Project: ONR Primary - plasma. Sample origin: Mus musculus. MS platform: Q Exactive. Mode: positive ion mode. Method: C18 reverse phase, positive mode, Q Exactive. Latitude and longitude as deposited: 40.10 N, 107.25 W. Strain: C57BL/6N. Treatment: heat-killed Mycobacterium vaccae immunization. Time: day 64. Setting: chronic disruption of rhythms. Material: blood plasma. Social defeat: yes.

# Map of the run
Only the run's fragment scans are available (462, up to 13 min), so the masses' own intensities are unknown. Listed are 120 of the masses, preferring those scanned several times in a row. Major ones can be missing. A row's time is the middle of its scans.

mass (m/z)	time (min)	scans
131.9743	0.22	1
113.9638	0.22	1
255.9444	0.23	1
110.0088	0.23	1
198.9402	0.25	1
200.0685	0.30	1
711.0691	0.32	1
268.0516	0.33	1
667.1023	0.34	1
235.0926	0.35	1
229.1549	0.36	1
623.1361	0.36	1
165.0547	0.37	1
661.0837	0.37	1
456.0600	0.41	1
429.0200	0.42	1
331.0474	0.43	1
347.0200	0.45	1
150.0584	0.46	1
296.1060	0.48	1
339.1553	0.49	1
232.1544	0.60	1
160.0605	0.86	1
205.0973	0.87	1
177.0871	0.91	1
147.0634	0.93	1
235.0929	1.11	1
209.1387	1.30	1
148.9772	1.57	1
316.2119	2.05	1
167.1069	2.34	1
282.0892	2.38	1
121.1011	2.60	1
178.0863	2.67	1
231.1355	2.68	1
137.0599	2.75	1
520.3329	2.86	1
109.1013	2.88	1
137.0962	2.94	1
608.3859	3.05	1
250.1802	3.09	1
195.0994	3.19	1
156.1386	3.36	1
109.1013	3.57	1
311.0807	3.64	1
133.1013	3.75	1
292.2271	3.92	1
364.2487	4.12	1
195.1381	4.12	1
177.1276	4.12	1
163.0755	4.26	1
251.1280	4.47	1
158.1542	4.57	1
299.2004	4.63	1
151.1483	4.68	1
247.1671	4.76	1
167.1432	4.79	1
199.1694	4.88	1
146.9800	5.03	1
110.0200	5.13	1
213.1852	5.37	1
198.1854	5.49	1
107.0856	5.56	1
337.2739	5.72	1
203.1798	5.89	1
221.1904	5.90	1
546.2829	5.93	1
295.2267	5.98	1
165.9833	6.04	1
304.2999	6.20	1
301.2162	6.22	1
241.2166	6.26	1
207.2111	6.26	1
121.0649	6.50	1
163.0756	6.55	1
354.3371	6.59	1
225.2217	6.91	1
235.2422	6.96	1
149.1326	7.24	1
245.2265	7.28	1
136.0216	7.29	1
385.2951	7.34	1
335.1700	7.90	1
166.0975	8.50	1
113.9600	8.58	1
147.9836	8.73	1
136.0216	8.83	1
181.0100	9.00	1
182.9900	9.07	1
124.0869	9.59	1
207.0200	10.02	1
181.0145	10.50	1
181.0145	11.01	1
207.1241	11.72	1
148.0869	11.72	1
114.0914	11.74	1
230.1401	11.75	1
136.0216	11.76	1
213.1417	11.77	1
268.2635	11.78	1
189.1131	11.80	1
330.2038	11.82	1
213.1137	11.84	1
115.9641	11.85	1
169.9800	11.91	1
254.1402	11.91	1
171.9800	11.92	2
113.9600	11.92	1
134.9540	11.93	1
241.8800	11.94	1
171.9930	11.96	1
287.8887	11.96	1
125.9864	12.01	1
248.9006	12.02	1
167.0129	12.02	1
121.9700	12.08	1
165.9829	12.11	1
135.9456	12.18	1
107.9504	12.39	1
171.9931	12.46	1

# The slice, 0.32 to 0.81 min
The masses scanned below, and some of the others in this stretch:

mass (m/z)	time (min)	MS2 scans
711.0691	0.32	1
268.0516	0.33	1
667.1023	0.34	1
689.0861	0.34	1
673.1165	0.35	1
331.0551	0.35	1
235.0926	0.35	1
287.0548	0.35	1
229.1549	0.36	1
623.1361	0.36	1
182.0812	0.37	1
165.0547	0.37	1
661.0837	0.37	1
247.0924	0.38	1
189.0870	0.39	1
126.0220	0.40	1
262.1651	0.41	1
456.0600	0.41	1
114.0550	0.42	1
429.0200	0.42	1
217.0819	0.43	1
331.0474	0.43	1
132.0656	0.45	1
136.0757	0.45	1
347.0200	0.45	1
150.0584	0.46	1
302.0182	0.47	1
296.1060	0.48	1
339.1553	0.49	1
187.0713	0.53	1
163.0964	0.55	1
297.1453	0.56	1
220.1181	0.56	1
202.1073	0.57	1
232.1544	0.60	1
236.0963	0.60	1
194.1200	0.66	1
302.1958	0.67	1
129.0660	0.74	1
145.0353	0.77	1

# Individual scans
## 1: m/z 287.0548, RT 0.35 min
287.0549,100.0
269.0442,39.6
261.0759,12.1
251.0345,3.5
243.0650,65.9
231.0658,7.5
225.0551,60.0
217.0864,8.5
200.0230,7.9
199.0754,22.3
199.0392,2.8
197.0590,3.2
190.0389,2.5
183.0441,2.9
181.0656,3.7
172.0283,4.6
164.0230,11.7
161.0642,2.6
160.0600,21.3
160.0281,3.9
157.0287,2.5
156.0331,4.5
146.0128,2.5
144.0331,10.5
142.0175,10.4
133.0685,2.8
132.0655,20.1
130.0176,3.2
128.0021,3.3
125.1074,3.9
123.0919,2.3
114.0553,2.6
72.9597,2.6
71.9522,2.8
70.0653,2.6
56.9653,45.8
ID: Neutral losses: H2O to 269.0442, CO2 to 243.0650. Small ions: 132.0655 C5H10NO3+. No formula scored well. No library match.

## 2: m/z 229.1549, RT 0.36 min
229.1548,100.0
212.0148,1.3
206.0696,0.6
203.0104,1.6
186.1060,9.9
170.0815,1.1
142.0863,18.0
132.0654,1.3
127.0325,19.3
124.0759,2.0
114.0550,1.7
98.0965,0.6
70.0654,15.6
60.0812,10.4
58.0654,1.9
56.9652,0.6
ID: Ion formula C11H21N2O3+; adduct and structure open. Likely class: Carboxylic acids and derivatives.
Peak assignments:
  m/z 58.0654 C3H8N+
  m/z 60.0812 C3H10N+
  m/z 70.0654 C4H8N+
  m/z 114.0550 C5H8NO2+
  m/z 124.0759 C7H10NO+
  m/z 132.0654 C5H10NO3+ (loss of C6H11N)
  m/z 142.0863 C7H12NO2+ (loss of C4H9NO)
  m/z 170.0815 C8H12NO3+ (loss of C3H9N)
  m/z 229.1548 C11H21N2O3+ precursor

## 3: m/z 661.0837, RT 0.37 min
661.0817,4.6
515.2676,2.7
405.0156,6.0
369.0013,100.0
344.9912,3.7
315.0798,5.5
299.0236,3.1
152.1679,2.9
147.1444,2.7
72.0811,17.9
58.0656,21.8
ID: Small ions: 72.0811 C4H10N+, 58.0656 C3H8N+. No formula scored well. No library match.

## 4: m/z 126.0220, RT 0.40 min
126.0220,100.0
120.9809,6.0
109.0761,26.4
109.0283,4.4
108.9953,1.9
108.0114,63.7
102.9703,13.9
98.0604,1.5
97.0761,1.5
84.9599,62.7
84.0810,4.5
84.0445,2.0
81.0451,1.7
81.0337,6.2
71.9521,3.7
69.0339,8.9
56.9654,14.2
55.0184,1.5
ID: C2H7NO3S, seen as [M+H]+; assigned to Taurine, NCCS(=O)(=O)O.

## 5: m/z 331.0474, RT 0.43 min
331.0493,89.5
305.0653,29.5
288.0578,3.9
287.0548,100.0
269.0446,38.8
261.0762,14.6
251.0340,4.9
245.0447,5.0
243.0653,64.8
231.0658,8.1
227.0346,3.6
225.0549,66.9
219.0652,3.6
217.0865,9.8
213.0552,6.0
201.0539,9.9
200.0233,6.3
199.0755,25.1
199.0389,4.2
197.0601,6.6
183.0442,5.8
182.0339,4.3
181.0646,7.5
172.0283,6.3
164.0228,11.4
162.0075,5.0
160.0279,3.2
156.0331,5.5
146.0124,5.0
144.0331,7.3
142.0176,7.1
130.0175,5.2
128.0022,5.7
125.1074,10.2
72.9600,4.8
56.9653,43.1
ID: Reads as calcium adduct ion (CaC15H15O6+).

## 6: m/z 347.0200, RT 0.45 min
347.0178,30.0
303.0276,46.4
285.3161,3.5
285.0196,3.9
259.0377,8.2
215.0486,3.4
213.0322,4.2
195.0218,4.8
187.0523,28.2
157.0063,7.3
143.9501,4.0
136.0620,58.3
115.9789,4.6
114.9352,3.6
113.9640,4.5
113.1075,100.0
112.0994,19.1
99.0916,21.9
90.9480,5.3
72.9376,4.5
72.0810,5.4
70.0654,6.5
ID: Small ions: 136.0620 C5H6N5+, 113.1075 C6H13N2+, 99.0916 C5H11N2+, 72.0810 C4H10N+, 70.0654 C4H8N+. Often a marker: 136.0620 (protonated adenine); isomers are possible. No formula scored well. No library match.

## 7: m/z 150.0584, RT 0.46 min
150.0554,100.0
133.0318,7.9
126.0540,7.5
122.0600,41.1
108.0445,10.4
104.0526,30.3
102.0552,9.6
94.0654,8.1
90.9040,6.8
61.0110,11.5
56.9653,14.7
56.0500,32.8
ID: Neutral losses: NH3 to 133.0318, CH2O2 to 104.0526, CH4S to 102.0552. Small ions: 102.0552 C4H8NO2+, 56.0500 C3H6N+. No formula scored well. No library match.

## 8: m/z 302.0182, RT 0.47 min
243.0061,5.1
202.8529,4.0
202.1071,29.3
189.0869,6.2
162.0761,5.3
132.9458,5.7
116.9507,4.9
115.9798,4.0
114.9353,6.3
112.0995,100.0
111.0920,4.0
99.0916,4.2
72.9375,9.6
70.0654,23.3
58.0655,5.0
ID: Small ions: 162.0761 C6H12NO4+, 70.0654 C4H8N+. Often a marker: 70.0654 (proline immonium); isomers are possible. Tentative formulas, best first: C11H13ClN3OS2+ 0.18. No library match.

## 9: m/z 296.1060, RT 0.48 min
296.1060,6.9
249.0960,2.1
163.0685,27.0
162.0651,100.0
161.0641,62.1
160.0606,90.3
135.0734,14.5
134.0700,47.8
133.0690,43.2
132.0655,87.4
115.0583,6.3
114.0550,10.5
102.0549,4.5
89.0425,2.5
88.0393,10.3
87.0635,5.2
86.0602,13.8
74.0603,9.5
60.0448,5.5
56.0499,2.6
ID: Small ions: 132.0655 C5H10NO3+, 114.0550 C5H8NO2+, 88.0393 C3H6NO2+, 86.0602 C4H8NO+, 74.0603 C3H8NO+, 60.0448 C2H6NO+. No formula scored well. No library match.

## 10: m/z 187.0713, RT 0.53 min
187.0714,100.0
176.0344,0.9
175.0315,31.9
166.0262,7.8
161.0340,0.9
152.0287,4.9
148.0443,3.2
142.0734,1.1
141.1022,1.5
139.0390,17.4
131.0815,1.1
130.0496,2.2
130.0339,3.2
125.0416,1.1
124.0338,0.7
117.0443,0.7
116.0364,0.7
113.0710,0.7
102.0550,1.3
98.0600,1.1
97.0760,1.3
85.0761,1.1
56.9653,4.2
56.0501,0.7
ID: Best ion formula, uncertain: C7H11N2O4+. The call may need more than this one scan.

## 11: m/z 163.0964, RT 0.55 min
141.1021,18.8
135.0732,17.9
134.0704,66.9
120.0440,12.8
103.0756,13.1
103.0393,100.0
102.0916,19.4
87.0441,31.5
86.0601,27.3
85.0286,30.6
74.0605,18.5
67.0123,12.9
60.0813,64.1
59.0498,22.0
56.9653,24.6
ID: Likely formula C7H14O4 ([M+H]+, ion C7H15O4+).

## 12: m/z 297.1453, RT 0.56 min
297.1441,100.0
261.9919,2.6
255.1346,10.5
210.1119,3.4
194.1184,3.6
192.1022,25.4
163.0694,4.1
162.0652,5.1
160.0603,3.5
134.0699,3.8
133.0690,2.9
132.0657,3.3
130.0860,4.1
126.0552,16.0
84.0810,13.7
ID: Likely formula C14H20N2O5 ([M+H]+, ion C14H21N2O5+).
Structure candidates for C14H20N2O5 [M+H]+, most likely first:
  CC(=O)NC(CCCCn1cc(O)c(=O)cc1C)C(=O)O (in silico) (10%)
  CC(=O)NC(CCCCn1ccc(=O)c(O)c1C)C(=O)O (in silico) (5%)
  CC(=O)NC(CCCCNCC(=O)c1ccco1)C(=O)O (in silico) (3%)
  none of these (82%)
Peak assignments:
  m/z 84.0810 C5H10N+
  m/z 126.0552 C6H8NO2+
  m/z 130.0860 C6H12NO2+
  m/z 132.0657 C5H10NO3+
  m/z 160.0603 C6H10NO4+
  m/z 192.1022 C11H14NO2+
  m/z 194.1184 C11H16NO2+
  m/z 210.1119 C11H16NO3+ (loss of C3H5NO2)
  m/z 255.1346 C12H19N2O4+ (loss of C2H2O)
  m/z 297.1441 C14H21N2O5+ precursor

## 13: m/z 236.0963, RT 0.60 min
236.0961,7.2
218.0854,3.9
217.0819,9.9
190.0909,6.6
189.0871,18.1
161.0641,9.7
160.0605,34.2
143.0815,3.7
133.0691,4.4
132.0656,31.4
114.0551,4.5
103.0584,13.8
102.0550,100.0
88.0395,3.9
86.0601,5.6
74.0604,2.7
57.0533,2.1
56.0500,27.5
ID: Tentatively Ethylenediaminetriacetic acid, O=C(O)CNCCN(CC(=O)O)CC(=O)O (C8H14N2O6, [M+H]+). Likely class: Carboxylic acids and derivatives. What was isolated is the M+1 isotope of that ion.

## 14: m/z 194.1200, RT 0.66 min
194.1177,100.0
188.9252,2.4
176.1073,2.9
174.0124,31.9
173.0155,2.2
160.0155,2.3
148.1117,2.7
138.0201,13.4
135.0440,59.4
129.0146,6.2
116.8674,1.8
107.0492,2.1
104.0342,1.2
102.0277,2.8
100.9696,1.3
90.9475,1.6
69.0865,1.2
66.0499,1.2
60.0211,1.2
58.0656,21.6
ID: Likely formula C11H15NO2 ([M+H]+, ion C11H16NO2+).
Structure candidates for C11H15NO2 [M+H]+, most likely first:
  Butyl 4-aminobenzoate, CCCCOC(=O)c1ccc(N)cc1 (17%)
  none of these (83%)
Peak assignments:
  m/z 58.0656 C3H8N+
  m/z 135.0440 C8H7O2+ (loss of C3H9N)
  m/z 148.1117 C10H14N+ (loss of CH2O2)
  m/z 176.1073 C11H14NO+ (loss of H2O)
  m/z 194.1177 C11H16NO2+ precursor

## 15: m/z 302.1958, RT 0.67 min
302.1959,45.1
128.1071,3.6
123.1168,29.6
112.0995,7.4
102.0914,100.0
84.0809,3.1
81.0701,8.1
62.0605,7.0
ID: Tentatively CC1(C)CC(OC(=O)CCC(=O)O)CC(C)(C)N1CCO (C15H27NO5, [M+H]+).
Structure candidates for C15H27NO5 [M+H]+, most likely first:
  CC1(C)CC(OC(=O)CCC(=O)O)CC(C)(C)N1CCO (65%)
  CC1(C)CC(O)CC(C)(C)N1CCOC(=O)CCC(=O)O (5%)
  CCON1C(C)(C)CC(OC(=O)CCC(=O)O)CC1(C)C (4%)
  CC(O)N1C(C)(C)CC(OC(=O)CCC(=O)O)CC1(C)C (3%)
  none of these (23%)
Peak assignments:
  m/z 62.0605 C2H8NO+
  m/z 81.0701 C6H9+
  m/z 102.0914 C5H12NO+
  m/z 123.1168 C9H15+
  m/z 302.1959 C15H28NO5+ precursor

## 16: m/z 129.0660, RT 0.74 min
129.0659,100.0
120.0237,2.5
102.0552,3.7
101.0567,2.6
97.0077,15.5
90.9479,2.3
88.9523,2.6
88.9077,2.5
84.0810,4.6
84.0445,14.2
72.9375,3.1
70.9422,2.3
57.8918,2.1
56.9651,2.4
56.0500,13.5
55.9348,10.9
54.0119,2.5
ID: Best ion formula, uncertain: C5H9N2O2+. The call may need more than this one scan.

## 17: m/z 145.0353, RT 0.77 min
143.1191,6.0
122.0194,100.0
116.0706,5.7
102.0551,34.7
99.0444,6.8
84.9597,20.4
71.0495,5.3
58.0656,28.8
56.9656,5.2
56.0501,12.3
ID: No formula scored well. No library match.

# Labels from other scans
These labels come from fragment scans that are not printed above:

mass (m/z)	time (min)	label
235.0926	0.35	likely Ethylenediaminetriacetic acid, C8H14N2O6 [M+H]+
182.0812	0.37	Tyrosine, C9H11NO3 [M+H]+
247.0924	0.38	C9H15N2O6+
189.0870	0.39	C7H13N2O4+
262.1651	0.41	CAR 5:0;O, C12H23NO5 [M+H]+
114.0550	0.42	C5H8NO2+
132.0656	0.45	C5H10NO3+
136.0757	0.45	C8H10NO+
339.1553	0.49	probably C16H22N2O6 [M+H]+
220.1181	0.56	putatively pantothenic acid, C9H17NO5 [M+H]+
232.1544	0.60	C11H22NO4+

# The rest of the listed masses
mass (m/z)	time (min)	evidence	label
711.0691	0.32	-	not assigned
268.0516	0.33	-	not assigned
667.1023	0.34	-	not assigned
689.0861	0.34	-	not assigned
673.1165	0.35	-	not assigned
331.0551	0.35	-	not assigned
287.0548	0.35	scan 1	not assigned
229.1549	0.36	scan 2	C11H21N2O3+
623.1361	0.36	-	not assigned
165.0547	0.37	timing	probably [M+H-NH3]+ of the molecule that gives 182.0812 (Tyrosine)
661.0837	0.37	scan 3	not assigned
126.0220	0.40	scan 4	likely Taurine, C2H7NO3S [M+H]+
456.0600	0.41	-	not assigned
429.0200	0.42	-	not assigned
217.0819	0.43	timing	probably [M+H-H2O]+ of the molecule that gives 235.0926 (likely Ethylenediaminetriacetic acid)
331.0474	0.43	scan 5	probably a calcium adduct ion
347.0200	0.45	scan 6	not assigned
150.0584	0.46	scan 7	not assigned
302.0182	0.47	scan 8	not assigned
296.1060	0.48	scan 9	not assigned
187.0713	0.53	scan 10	tentatively C7H11N2O4+
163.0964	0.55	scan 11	probably C7H14O4 [M+H]+
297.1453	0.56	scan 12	probably C14H20N2O5 [M+H]+
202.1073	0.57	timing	probably [M+H-H2O]+ of the molecule that gives 220.1181 (putatively pantothenic acid)
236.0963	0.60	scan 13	perhaps an isotope peak of C8H15N2O6+
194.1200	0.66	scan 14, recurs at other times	probably C11H15NO2 [M+H]+ (perhaps background, or a peak's tail)
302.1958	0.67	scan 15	tentatively CC1(C)CC(OC(=O)CCC(=O)O)CC(C)(C)N1CCO, C15H27NO5 [M+H]+, usually a lab contaminant
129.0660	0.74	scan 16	tentatively C5H9N2O2+
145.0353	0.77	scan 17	not assigned

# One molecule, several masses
- At 0.35 min, 2 masses probably come from one molecule, likely Ethylenediaminetriacetic acid (C8H14N2O6): 235.0926 [M+H]+ and 217.0819 [M+H-H2O]+.
- At 0.37 min, 2 masses probably come from one molecule, Tyrosine (C9H11NO3): 182.0812 [M+H]+ and 165.0547 [M+H-NH3]+.
- At 0.56 min, 2 masses probably come from one molecule, putatively pantothenic acid (C9H17NO5): 220.1181 [M+H]+ and 202.1073 [M+H-H2O]+.